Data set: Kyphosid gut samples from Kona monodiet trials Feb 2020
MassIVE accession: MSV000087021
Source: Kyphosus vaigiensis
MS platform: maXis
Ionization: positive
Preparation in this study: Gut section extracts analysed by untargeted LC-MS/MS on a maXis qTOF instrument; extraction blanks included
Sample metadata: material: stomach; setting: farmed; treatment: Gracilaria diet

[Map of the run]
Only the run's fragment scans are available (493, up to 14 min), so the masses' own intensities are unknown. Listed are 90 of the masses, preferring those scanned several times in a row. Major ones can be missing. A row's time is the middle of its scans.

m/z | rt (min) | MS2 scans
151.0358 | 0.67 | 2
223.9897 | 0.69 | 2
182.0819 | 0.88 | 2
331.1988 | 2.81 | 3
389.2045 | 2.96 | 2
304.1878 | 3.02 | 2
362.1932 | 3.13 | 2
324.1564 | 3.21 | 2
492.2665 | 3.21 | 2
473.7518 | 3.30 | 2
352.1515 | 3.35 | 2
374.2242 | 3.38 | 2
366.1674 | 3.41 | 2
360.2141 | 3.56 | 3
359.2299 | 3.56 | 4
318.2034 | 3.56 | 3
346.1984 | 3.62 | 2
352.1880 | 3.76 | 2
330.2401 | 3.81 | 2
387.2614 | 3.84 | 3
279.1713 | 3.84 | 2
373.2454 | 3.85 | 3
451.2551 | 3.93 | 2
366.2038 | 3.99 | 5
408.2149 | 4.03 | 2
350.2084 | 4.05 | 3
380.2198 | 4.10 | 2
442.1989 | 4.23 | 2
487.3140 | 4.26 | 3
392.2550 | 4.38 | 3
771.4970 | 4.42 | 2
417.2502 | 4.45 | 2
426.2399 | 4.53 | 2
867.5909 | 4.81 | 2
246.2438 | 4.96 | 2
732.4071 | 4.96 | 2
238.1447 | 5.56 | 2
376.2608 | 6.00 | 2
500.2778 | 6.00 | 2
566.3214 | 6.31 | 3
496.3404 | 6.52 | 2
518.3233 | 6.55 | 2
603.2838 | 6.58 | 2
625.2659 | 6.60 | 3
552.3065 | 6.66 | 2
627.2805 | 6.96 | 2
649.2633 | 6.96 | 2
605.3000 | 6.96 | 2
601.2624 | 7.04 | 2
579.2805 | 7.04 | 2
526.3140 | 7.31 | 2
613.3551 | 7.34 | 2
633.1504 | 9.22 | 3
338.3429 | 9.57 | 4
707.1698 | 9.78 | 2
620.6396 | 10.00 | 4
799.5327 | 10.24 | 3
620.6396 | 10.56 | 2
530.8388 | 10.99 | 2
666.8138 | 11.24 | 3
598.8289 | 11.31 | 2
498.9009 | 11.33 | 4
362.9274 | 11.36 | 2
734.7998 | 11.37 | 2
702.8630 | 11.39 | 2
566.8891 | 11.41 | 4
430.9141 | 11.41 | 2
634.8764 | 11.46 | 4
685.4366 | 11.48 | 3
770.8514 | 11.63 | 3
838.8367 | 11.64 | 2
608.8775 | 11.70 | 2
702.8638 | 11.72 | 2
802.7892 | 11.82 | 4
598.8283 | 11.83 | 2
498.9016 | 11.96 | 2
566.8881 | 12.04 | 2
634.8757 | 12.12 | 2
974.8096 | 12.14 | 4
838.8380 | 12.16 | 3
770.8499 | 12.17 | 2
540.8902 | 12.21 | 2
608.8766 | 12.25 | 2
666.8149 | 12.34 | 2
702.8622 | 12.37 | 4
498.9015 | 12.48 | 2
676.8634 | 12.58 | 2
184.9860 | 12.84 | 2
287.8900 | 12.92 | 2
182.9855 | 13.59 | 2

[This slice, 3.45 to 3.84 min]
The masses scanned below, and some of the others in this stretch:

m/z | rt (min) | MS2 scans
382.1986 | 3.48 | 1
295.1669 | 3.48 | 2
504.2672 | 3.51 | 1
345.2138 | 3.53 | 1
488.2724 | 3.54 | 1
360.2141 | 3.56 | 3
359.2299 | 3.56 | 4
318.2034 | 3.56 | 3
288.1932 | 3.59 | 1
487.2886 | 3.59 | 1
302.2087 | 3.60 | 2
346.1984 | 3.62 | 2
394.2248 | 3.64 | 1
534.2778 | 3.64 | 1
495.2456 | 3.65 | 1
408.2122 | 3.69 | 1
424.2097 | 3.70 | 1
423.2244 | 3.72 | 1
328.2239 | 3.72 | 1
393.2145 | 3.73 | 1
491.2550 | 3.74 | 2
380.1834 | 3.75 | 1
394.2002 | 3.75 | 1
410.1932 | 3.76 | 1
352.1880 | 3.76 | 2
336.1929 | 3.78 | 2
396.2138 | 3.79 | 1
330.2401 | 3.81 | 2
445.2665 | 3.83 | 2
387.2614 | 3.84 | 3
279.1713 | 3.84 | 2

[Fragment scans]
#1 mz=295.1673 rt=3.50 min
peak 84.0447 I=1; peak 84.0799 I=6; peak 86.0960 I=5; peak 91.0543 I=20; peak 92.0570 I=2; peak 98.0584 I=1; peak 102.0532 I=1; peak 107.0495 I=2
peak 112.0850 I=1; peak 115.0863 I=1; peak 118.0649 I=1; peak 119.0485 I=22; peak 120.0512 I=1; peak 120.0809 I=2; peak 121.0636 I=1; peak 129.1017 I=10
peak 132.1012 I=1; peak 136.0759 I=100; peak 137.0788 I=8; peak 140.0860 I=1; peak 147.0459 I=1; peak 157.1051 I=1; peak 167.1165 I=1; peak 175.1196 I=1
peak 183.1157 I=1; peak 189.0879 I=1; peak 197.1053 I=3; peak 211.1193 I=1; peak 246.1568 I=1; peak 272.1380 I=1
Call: Peaks explained: 136.0759 C8H10NO+, 129.1017 C6H13N2O+, 119.0485 C8H7O+, 91.0543 C7H7+. [M+H]+ of C15H22N2O4: H-Tyr-Leu-OH, CC(C)CC(NC(=O)C(N)Cc1ccc(O)cc1)C(=O)O, or an isomer much like it. Likely class: Carboxylic acids and derivatives.
Possible structures for C15H22N2O4 [M+H]+ (probability): H-Tyr-Leu-OH, CC(C)CC(NC(=O)C(N)Cc1ccc(O)cc1)C(=O)O (0.40); H-Tyr-Ile-OH, CCC(C)C(NC(=O)C(N)Cc1ccc(O)cc1)C(=O)O (0.09); other (0.51)

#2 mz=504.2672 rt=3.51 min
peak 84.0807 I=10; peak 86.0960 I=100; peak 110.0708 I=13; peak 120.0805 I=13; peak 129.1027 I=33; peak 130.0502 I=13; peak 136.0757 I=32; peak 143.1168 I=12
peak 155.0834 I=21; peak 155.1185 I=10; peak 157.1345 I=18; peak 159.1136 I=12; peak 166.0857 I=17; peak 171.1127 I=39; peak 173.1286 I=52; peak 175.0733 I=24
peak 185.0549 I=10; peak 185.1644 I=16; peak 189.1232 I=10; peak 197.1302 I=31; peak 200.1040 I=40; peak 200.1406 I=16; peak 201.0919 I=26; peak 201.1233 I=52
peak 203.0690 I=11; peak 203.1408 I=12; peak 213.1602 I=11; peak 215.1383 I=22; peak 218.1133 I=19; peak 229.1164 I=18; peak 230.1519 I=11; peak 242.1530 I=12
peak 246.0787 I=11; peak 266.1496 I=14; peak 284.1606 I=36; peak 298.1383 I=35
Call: Low-mass fragments fit 130.0502 C5H8NO3+, 129.1027 C6H13N2O+, 110.0708 C5H8N3+, 86.0960 C5H12N+, 84.0807 C5H10N+. No confident formula. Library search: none.

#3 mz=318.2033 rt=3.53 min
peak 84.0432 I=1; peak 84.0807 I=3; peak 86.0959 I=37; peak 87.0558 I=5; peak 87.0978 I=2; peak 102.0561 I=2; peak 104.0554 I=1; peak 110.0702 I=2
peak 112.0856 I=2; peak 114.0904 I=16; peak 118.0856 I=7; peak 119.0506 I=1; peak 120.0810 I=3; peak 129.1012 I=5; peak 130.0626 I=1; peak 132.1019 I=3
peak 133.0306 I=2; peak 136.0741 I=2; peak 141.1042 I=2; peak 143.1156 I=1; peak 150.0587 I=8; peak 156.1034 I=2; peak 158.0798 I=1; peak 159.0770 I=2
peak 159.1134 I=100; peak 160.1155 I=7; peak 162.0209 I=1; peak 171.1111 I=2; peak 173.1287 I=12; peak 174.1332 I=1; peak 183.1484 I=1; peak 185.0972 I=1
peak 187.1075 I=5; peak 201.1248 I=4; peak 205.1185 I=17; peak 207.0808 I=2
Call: C14H28N3O5+; most likely C14H27N3O5 as [M+H]+. No structure assigned.
Possible structures for C14H27N3O5 [M+H]+ (probability): Ser-Val-Leu, CC(C)CC(NC(=O)C(NC(=O)C(N)CO)C(C)C)C(=O)O (0.09); Leu-Ser-Val, CC(C)CC(N)C(=O)NC(CO)C(=O)NC(C(=O)O)C(C)C (0.04); other (0.87)

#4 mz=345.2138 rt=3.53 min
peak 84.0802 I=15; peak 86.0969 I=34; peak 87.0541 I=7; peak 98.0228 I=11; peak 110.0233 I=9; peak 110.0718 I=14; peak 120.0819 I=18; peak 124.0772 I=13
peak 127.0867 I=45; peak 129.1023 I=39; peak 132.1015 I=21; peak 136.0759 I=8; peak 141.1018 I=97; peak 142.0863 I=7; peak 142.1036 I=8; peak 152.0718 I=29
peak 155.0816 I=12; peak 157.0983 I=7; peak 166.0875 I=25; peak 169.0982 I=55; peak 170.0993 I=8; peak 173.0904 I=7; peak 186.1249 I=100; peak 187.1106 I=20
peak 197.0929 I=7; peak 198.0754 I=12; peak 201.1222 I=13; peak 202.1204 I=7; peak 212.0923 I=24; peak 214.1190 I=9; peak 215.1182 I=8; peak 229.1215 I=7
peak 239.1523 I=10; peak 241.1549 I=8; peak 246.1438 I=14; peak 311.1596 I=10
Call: Fragments: 141.1018 C7H13N2O+, 129.1023 C6H13N2O+, 127.0867 C6H11N2O+. C15H29N4O5+; most likely C15H28N4O5 as [M+H]+. No structure assigned.
Possible structures for C15H28N4O5 [M+H]+ (probability): Asn-Val-Leu, CC(C)CC(NC(=O)C(NC(=O)C(N)CC(N)=O)C(C)C)C(=O)O (0.19); Asn-Val-Ile, CCC(C)C(NC(=O)C(NC(=O)C(N)CC(N)=O)C(C)C)C(=O)O (0.05); other (0.76)

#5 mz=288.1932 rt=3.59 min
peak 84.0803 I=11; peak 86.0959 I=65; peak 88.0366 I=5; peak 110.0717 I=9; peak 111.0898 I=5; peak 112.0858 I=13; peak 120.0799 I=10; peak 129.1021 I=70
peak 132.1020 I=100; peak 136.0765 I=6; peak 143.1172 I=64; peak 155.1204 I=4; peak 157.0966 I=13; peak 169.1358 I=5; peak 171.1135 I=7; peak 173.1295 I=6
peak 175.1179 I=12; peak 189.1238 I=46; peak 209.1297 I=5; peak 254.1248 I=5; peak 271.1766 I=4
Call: C13H26N3O4+; most likely C13H25N3O4 as [M+H]+. No structure assigned.

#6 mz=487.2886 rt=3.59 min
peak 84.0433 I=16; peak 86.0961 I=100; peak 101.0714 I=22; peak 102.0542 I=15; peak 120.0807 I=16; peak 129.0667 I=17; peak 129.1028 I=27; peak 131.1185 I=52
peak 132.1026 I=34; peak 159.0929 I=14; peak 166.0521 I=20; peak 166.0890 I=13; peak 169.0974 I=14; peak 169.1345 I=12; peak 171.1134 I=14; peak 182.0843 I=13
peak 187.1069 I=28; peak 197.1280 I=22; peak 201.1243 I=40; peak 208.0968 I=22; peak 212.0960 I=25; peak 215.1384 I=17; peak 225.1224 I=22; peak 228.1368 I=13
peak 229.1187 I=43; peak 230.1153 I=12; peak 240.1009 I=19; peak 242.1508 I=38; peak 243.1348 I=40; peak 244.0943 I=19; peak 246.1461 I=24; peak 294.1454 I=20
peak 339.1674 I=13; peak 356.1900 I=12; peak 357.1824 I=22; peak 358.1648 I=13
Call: Low-mass fragments fit 132.1026 C6H14NO2+, 131.1185 C6H15N2O+, 129.1028 C6H13N2O+, 101.0714 C4H9N2O+, 86.0961 C5H12N+. No confident formula. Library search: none.

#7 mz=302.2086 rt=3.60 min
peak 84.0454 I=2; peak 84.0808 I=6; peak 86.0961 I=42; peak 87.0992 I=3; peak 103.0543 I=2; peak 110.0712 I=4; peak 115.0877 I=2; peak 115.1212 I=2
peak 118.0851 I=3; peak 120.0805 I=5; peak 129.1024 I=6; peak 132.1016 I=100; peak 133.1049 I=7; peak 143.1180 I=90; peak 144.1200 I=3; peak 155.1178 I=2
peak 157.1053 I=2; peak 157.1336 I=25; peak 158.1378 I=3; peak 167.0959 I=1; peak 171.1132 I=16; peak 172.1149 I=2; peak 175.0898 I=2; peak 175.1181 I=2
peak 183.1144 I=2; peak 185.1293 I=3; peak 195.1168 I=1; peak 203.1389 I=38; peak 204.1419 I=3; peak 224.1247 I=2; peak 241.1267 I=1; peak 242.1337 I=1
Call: C14H28N3O4+; most likely C14H27N3O4 as [M+H]+. No structure assigned.
Possible structures for C14H27N3O4 [M+H]+ (probability): Ala-Val-Leu, CC(C)CC(NC(=O)C(NC(=O)C(C)N)C(C)C)C(=O)O (0.09); Ala-Val-Ile, CCC(C)C(NC(=O)C(NC(=O)C(C)N)C(C)C)C(=O)O (0.06); other (0.85)

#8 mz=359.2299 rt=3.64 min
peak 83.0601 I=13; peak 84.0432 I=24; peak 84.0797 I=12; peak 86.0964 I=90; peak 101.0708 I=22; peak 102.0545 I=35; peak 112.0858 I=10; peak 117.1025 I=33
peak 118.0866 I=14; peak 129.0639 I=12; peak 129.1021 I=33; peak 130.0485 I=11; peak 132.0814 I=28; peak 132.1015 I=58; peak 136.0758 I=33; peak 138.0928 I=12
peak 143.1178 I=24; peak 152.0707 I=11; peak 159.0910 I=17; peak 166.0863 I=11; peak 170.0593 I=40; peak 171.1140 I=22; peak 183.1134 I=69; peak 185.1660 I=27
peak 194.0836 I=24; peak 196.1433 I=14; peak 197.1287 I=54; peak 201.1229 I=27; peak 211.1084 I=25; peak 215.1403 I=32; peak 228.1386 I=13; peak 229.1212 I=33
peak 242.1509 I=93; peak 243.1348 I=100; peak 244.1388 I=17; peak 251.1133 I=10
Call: C16H31N4O5+; most likely C16H30N4O5 as [M+H]+. No structure assigned.
Possible structures for C16H30N4O5 [M+H]+ (probability): Val-Gln-Leu, CC(C)CC(NC(=O)C(CCC(N)=O)NC(=O)C(N)C(C)C)C(=O)O (0.12); Val-Gln-Ile, CCC(C)C(NC(=O)C(CCC(N)=O)NC(=O)C(N)C(C)C)C(=O)O (0.06); other (0.82)

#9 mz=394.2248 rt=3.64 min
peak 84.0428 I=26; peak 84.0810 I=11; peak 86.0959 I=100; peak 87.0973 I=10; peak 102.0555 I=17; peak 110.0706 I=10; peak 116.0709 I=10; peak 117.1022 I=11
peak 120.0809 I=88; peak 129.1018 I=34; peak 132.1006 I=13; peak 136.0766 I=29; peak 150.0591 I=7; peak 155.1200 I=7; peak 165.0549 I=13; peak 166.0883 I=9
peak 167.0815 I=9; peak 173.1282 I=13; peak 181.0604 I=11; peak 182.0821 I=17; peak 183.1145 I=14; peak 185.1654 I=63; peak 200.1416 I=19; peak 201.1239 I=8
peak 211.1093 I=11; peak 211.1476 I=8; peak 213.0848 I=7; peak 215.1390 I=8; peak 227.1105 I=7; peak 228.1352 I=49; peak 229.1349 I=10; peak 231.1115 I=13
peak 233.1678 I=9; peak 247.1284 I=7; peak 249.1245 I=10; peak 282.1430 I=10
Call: Low-mass fragments fit 136.0766 C8H10NO+, 117.1022 C5H13N2O+, 102.0555 C4H8NO2+, 86.0959 C5H12N+, 84.0810 C5H10N+. No confident formula. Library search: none.

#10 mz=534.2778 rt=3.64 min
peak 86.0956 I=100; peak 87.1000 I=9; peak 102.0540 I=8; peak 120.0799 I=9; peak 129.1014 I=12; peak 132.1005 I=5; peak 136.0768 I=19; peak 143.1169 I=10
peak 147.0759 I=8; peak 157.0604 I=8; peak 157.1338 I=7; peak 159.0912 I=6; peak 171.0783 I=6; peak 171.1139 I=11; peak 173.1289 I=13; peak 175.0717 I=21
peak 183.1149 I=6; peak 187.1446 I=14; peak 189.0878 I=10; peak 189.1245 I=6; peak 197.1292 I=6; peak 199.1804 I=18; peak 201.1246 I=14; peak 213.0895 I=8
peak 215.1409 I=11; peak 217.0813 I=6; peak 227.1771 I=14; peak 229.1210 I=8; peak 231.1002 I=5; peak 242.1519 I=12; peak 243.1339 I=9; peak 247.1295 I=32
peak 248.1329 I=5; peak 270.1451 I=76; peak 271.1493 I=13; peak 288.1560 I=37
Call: Fragments: 288.1560 C12H22N3O5+, 270.1451 C12H20N3O4+, 247.1295 C10H19N2O5+, 86.0956 C5H12N+. C22H40N5O10+; most likely C22H39N5O10 as [M+H]+. No structure assigned.

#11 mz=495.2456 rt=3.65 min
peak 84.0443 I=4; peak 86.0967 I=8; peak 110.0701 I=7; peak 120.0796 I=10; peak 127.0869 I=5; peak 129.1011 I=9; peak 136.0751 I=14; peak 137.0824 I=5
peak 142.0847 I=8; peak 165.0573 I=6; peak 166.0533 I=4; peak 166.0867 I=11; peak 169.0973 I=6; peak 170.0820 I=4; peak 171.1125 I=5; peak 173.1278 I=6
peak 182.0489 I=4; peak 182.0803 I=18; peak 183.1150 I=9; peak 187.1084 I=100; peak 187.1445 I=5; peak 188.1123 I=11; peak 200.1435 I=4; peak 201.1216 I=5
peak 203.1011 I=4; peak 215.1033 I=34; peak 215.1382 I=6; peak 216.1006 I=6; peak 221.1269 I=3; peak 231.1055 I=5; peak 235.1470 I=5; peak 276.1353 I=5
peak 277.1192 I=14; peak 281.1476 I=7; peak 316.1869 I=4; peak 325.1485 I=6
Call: Best ion formula, uncertain: C23H35N4O8+. This scan alone may not settle the call.

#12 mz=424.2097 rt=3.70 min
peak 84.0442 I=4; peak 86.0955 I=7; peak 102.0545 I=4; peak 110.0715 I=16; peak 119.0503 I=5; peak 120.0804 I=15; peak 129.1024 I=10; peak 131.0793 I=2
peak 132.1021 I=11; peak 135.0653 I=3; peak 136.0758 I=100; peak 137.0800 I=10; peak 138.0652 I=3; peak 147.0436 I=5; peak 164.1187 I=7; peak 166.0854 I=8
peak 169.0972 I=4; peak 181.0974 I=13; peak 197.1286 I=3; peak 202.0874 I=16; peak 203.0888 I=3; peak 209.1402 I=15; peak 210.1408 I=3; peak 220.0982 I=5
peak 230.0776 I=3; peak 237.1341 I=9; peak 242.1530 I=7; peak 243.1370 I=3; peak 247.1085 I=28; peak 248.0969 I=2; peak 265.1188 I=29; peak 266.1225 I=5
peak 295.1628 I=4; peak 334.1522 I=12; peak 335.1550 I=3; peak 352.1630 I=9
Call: C20H30N3O7+; most likely C20H29N3O7 as [M+H]+. No structure assigned.
Possible structures for C20H29N3O7 [M+H]+ (probability): Glu-Tyr-Ile, CCC(C)C(NC(=O)C(Cc1ccc(O)cc1)NC(=O)C(N)CCC(=O)O)C(=O)O (0.06); Glu-Tyr-Leu, CC(C)CC(NC(=O)C(Cc1ccc(O)cc1)NC(=O)C(N)CCC(=O)O)C(=O)O (0.05); other (0.89)

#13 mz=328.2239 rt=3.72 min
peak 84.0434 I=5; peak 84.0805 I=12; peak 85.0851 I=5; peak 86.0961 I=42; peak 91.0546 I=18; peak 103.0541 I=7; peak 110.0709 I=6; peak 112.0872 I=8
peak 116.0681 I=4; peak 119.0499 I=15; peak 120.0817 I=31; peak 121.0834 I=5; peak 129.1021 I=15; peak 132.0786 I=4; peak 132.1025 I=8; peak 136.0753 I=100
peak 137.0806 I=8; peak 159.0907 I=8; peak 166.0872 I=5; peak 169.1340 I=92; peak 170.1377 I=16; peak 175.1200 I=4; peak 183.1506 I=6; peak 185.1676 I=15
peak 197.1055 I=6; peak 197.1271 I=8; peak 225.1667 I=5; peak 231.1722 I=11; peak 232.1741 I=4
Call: C16H30N3O4+; most likely C16H29N3O4 as [M+H]+. No structure assigned.

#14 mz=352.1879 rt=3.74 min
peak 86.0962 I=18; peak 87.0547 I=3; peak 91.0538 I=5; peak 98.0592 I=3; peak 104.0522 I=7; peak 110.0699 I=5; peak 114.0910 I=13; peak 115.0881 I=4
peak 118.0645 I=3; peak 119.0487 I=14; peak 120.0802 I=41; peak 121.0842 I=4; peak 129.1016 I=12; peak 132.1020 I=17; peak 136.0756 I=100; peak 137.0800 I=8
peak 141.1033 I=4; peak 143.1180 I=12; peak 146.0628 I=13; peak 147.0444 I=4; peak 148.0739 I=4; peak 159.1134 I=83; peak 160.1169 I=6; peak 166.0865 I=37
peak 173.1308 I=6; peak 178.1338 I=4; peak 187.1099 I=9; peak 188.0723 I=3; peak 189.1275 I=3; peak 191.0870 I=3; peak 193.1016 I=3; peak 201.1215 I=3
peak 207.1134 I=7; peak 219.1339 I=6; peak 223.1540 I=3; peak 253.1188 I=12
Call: Assigned product ions: 166.0865 C9H12NO2+, 159.1134 C7H15N2O2+, 136.0756 C8H10NO+, 86.0962 C5H12N+. C17H26N3O5+; most likely C17H25N3O5 as [M+H]+. No structure assigned.

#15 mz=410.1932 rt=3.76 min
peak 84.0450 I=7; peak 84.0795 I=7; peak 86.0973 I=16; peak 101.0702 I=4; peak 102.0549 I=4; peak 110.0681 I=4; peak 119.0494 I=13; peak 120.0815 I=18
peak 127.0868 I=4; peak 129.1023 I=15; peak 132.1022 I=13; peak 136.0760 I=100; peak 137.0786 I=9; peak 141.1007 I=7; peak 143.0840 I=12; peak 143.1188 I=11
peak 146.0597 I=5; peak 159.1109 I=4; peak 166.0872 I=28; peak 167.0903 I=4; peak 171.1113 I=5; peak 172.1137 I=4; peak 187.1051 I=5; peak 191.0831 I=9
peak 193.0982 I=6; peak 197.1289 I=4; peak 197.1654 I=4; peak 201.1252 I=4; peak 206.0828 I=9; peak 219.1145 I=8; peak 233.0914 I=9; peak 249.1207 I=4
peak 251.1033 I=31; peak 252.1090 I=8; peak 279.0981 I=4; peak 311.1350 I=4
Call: Assigned product ions: 251.1033 C12H15N2O4+, 166.0872 C9H12NO2+, 136.0760 C8H10NO+. C19H28N3O7+; most likely C19H27N3O7 as [M+H]+. No structure assigned.
Possible structures for C19H27N3O7 [M+H]+ (probability): Asp-Tyr-Ile, CCC(C)C(NC(=O)C(Cc1ccc(O)cc1)NC(=O)C(N)CC(=O)O)C(=O)O (0.10); Asp-Tyr-Leu, CC(C)CC(NC(=O)C(Cc1ccc(O)cc1)NC(=O)C(N)CC(=O)O)C(=O)O (0.09); other (0.81)

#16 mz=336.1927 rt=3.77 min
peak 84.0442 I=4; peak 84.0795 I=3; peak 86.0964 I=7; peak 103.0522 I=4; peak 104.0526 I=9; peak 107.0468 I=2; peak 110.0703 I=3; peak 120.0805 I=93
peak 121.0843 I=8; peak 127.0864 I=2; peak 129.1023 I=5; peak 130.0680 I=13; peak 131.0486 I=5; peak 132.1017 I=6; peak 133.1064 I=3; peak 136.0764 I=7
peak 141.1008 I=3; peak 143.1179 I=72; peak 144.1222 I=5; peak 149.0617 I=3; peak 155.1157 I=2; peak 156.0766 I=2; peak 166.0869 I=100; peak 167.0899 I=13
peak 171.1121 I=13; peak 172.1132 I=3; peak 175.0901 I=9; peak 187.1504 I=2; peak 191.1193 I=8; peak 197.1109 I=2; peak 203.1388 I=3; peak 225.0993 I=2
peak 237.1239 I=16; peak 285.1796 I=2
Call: Assigned ions: 237.1239 C12H17N2O3+, 171.1121 C8H15N2O2+, 166.0869 C9H12NO2+, 143.1179 C7H15N2O+, 136.0764 C8H10NO+, 86.0964 C5H12N+. C17H26N3O4+; most likely C17H25N3O4 as [M+H]+. No structure assigned.
Possible structures for C17H25N3O4 [M+H]+ (probability): Gly-Leu-Phe, CC(C)CC(NC(=O)CN)C(=O)NC(Cc1ccccc1)C(=O)O (0.20); Leu-Gly-Phe, CC(C)CC(N)C(=O)NCC(=O)NC(Cc1ccccc1)C(=O)O (0.05); Val-Ala-Phe, CC(NC(=O)C(N)C(C)C)C(=O)NC(Cc1ccccc1)C(=O)O (0.04); other (0.71)

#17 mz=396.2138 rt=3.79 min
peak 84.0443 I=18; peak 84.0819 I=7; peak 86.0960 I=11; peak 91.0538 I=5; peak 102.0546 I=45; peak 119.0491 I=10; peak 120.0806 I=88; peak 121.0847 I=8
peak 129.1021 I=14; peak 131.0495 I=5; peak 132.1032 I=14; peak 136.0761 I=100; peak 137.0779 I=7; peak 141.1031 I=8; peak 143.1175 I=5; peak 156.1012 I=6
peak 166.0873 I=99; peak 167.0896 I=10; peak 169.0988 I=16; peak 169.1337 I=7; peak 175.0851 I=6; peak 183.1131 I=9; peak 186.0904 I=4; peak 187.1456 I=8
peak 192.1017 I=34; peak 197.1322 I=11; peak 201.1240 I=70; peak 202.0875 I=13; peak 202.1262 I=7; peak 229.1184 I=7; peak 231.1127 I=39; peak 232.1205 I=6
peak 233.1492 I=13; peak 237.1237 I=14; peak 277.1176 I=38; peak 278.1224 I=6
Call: Low-mass fragments fit 141.1031 C7H13N2O+, 136.0761 C8H10NO+, 102.0546 C4H8NO2+, 86.0960 C5H12N+, 84.0443 C4H6NO+. No confident formula. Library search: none.

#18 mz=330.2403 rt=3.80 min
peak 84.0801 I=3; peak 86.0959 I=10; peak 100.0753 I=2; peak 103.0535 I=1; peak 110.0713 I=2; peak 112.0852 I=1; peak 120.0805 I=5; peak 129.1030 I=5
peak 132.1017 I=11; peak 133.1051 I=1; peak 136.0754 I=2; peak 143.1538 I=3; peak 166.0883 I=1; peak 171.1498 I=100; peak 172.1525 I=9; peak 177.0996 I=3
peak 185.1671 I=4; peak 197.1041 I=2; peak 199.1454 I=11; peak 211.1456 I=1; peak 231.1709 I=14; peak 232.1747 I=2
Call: C16H32N3O4+; most likely C16H31N3O4 as [M+H]+. No structure assigned.
Possible structures for C16H31N3O4 [M+H]+ (probability): Val-Val-Ile, CCC(C)C(NC(=O)C(NC(=O)C(N)C(C)C)C(C)C)C(=O)O (0.25); Val-Val-Leu, CC(C)CC(NC(=O)C(NC(=O)C(N)C(C)C)C(C)C)C(=O)O (0.16); other (0.59)

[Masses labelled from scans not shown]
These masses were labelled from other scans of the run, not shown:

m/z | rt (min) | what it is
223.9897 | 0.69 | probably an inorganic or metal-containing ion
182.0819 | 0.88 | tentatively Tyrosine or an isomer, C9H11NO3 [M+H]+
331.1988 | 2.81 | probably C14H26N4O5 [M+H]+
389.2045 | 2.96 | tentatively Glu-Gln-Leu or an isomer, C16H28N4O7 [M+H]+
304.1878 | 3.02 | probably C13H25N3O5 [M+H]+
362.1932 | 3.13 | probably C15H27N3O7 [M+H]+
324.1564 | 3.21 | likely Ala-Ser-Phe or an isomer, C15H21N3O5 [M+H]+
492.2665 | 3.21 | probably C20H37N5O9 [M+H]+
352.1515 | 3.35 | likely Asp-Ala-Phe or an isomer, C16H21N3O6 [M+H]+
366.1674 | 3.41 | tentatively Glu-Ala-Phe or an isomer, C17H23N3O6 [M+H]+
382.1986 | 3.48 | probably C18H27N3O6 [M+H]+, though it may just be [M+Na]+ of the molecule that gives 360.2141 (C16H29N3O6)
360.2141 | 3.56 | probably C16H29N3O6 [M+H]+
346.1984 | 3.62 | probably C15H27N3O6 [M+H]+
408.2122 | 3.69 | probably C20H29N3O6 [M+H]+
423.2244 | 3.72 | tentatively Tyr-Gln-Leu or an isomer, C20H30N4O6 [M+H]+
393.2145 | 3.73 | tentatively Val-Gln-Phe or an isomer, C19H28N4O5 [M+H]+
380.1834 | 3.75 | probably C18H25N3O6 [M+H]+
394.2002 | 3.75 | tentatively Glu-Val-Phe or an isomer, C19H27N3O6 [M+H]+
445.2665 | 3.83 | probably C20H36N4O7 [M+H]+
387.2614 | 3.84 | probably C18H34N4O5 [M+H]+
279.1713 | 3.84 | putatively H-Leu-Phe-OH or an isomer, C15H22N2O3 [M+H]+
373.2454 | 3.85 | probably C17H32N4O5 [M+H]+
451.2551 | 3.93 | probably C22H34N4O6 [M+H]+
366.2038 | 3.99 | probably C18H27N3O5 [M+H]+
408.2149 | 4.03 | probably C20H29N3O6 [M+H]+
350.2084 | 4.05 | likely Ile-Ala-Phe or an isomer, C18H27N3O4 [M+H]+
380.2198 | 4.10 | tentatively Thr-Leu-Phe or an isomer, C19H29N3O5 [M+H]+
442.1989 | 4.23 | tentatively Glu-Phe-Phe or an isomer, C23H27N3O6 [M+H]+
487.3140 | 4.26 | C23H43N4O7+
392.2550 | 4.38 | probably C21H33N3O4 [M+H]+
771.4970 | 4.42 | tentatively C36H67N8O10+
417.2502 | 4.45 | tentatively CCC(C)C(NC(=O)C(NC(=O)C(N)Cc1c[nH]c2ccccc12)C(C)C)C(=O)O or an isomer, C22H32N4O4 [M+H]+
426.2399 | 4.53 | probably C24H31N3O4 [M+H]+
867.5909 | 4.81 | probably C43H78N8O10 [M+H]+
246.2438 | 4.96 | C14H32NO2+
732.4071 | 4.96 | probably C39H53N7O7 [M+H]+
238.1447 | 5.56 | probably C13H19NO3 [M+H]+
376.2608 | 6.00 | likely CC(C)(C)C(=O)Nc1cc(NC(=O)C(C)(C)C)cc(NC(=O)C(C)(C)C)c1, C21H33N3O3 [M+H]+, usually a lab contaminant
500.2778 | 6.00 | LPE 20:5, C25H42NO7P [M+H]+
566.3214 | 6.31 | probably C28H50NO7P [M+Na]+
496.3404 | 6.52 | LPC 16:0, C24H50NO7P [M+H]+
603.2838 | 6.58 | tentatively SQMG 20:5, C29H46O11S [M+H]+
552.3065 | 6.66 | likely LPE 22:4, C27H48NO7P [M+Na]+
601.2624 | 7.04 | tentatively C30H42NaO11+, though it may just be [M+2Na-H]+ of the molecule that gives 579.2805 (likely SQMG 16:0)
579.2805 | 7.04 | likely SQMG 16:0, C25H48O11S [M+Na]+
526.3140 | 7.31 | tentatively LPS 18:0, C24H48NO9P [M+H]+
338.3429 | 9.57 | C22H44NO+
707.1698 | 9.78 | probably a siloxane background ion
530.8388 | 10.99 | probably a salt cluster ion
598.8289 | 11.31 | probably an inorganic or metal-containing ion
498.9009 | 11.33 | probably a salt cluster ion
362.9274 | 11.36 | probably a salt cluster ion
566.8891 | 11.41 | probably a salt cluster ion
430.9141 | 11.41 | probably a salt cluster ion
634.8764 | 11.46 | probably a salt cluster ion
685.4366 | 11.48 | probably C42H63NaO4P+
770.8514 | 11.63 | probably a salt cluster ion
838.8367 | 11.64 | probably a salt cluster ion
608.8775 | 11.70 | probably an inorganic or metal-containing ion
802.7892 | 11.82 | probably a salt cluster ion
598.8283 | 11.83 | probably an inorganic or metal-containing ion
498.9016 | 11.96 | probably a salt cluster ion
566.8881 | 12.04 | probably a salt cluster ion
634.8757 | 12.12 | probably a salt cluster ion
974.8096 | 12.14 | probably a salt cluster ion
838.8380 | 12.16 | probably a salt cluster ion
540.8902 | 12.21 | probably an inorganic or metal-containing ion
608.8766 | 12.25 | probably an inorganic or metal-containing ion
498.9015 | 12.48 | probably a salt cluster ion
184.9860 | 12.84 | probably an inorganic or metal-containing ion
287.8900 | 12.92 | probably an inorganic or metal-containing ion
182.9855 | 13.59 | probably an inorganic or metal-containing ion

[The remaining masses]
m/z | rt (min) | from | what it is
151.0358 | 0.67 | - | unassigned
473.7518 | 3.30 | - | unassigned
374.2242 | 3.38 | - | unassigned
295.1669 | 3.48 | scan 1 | H-Tyr-Leu-OH or an isomer, C15H22N2O4 [M+H]+
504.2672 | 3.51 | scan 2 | unassigned
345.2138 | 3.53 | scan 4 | probably C15H28N4O5 [M+H]+
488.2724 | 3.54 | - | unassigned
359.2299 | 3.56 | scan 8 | probably C16H30N4O5 [M+H]+
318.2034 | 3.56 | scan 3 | probably C14H27N3O5 [M+H]+
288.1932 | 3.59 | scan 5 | probably C13H25N3O4 [M+H]+
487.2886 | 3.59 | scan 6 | unassigned
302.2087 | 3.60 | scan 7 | probably C14H27N3O4 [M+H]+
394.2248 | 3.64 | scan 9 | unassigned
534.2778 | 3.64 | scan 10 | probably C22H39N5O10 [M+H]+
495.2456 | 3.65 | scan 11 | tentatively C23H35N4O8+
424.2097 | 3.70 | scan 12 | probably C20H29N3O7 [M+H]+
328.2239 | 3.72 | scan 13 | probably C16H29N3O4 [M+H]+
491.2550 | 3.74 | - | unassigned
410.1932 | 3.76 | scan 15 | probably C19H27N3O7 [M+H]+
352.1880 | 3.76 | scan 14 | probably C17H25N3O5 [M+H]+
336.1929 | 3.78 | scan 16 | probably C17H25N3O4 [M+H]+
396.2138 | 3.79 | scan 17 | unassigned
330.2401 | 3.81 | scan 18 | probably C16H31N3O4 [M+H]+
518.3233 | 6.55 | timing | probably [M+Na]+ of the molecule that gives 496.3404 (LPC 16:0)
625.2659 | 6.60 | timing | probably [M+Na]+ of the molecule that gives 603.2838 (tentatively SQMG 20:5)
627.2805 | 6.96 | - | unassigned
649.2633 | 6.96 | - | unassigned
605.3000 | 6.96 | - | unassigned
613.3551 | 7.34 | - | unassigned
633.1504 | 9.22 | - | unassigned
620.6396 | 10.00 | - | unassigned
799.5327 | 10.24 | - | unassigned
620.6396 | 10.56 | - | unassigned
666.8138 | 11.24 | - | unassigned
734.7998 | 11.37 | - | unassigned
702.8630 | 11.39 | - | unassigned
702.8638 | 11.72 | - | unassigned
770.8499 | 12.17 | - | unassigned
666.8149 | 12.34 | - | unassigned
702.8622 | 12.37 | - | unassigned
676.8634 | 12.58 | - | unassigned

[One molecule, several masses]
- At 6.52 min, 2 masses probably come from one molecule, LPC 16:0 (C24H50NO7P): 496.3404 [M+H]+ and 518.3233 [M+Na]+.
- At 6.58 min, 2 masses probably come from one molecule, tentatively SQMG 20:5 (C29H46O11S): 603.2838 [M+H]+ and 625.2659 [M+Na]+.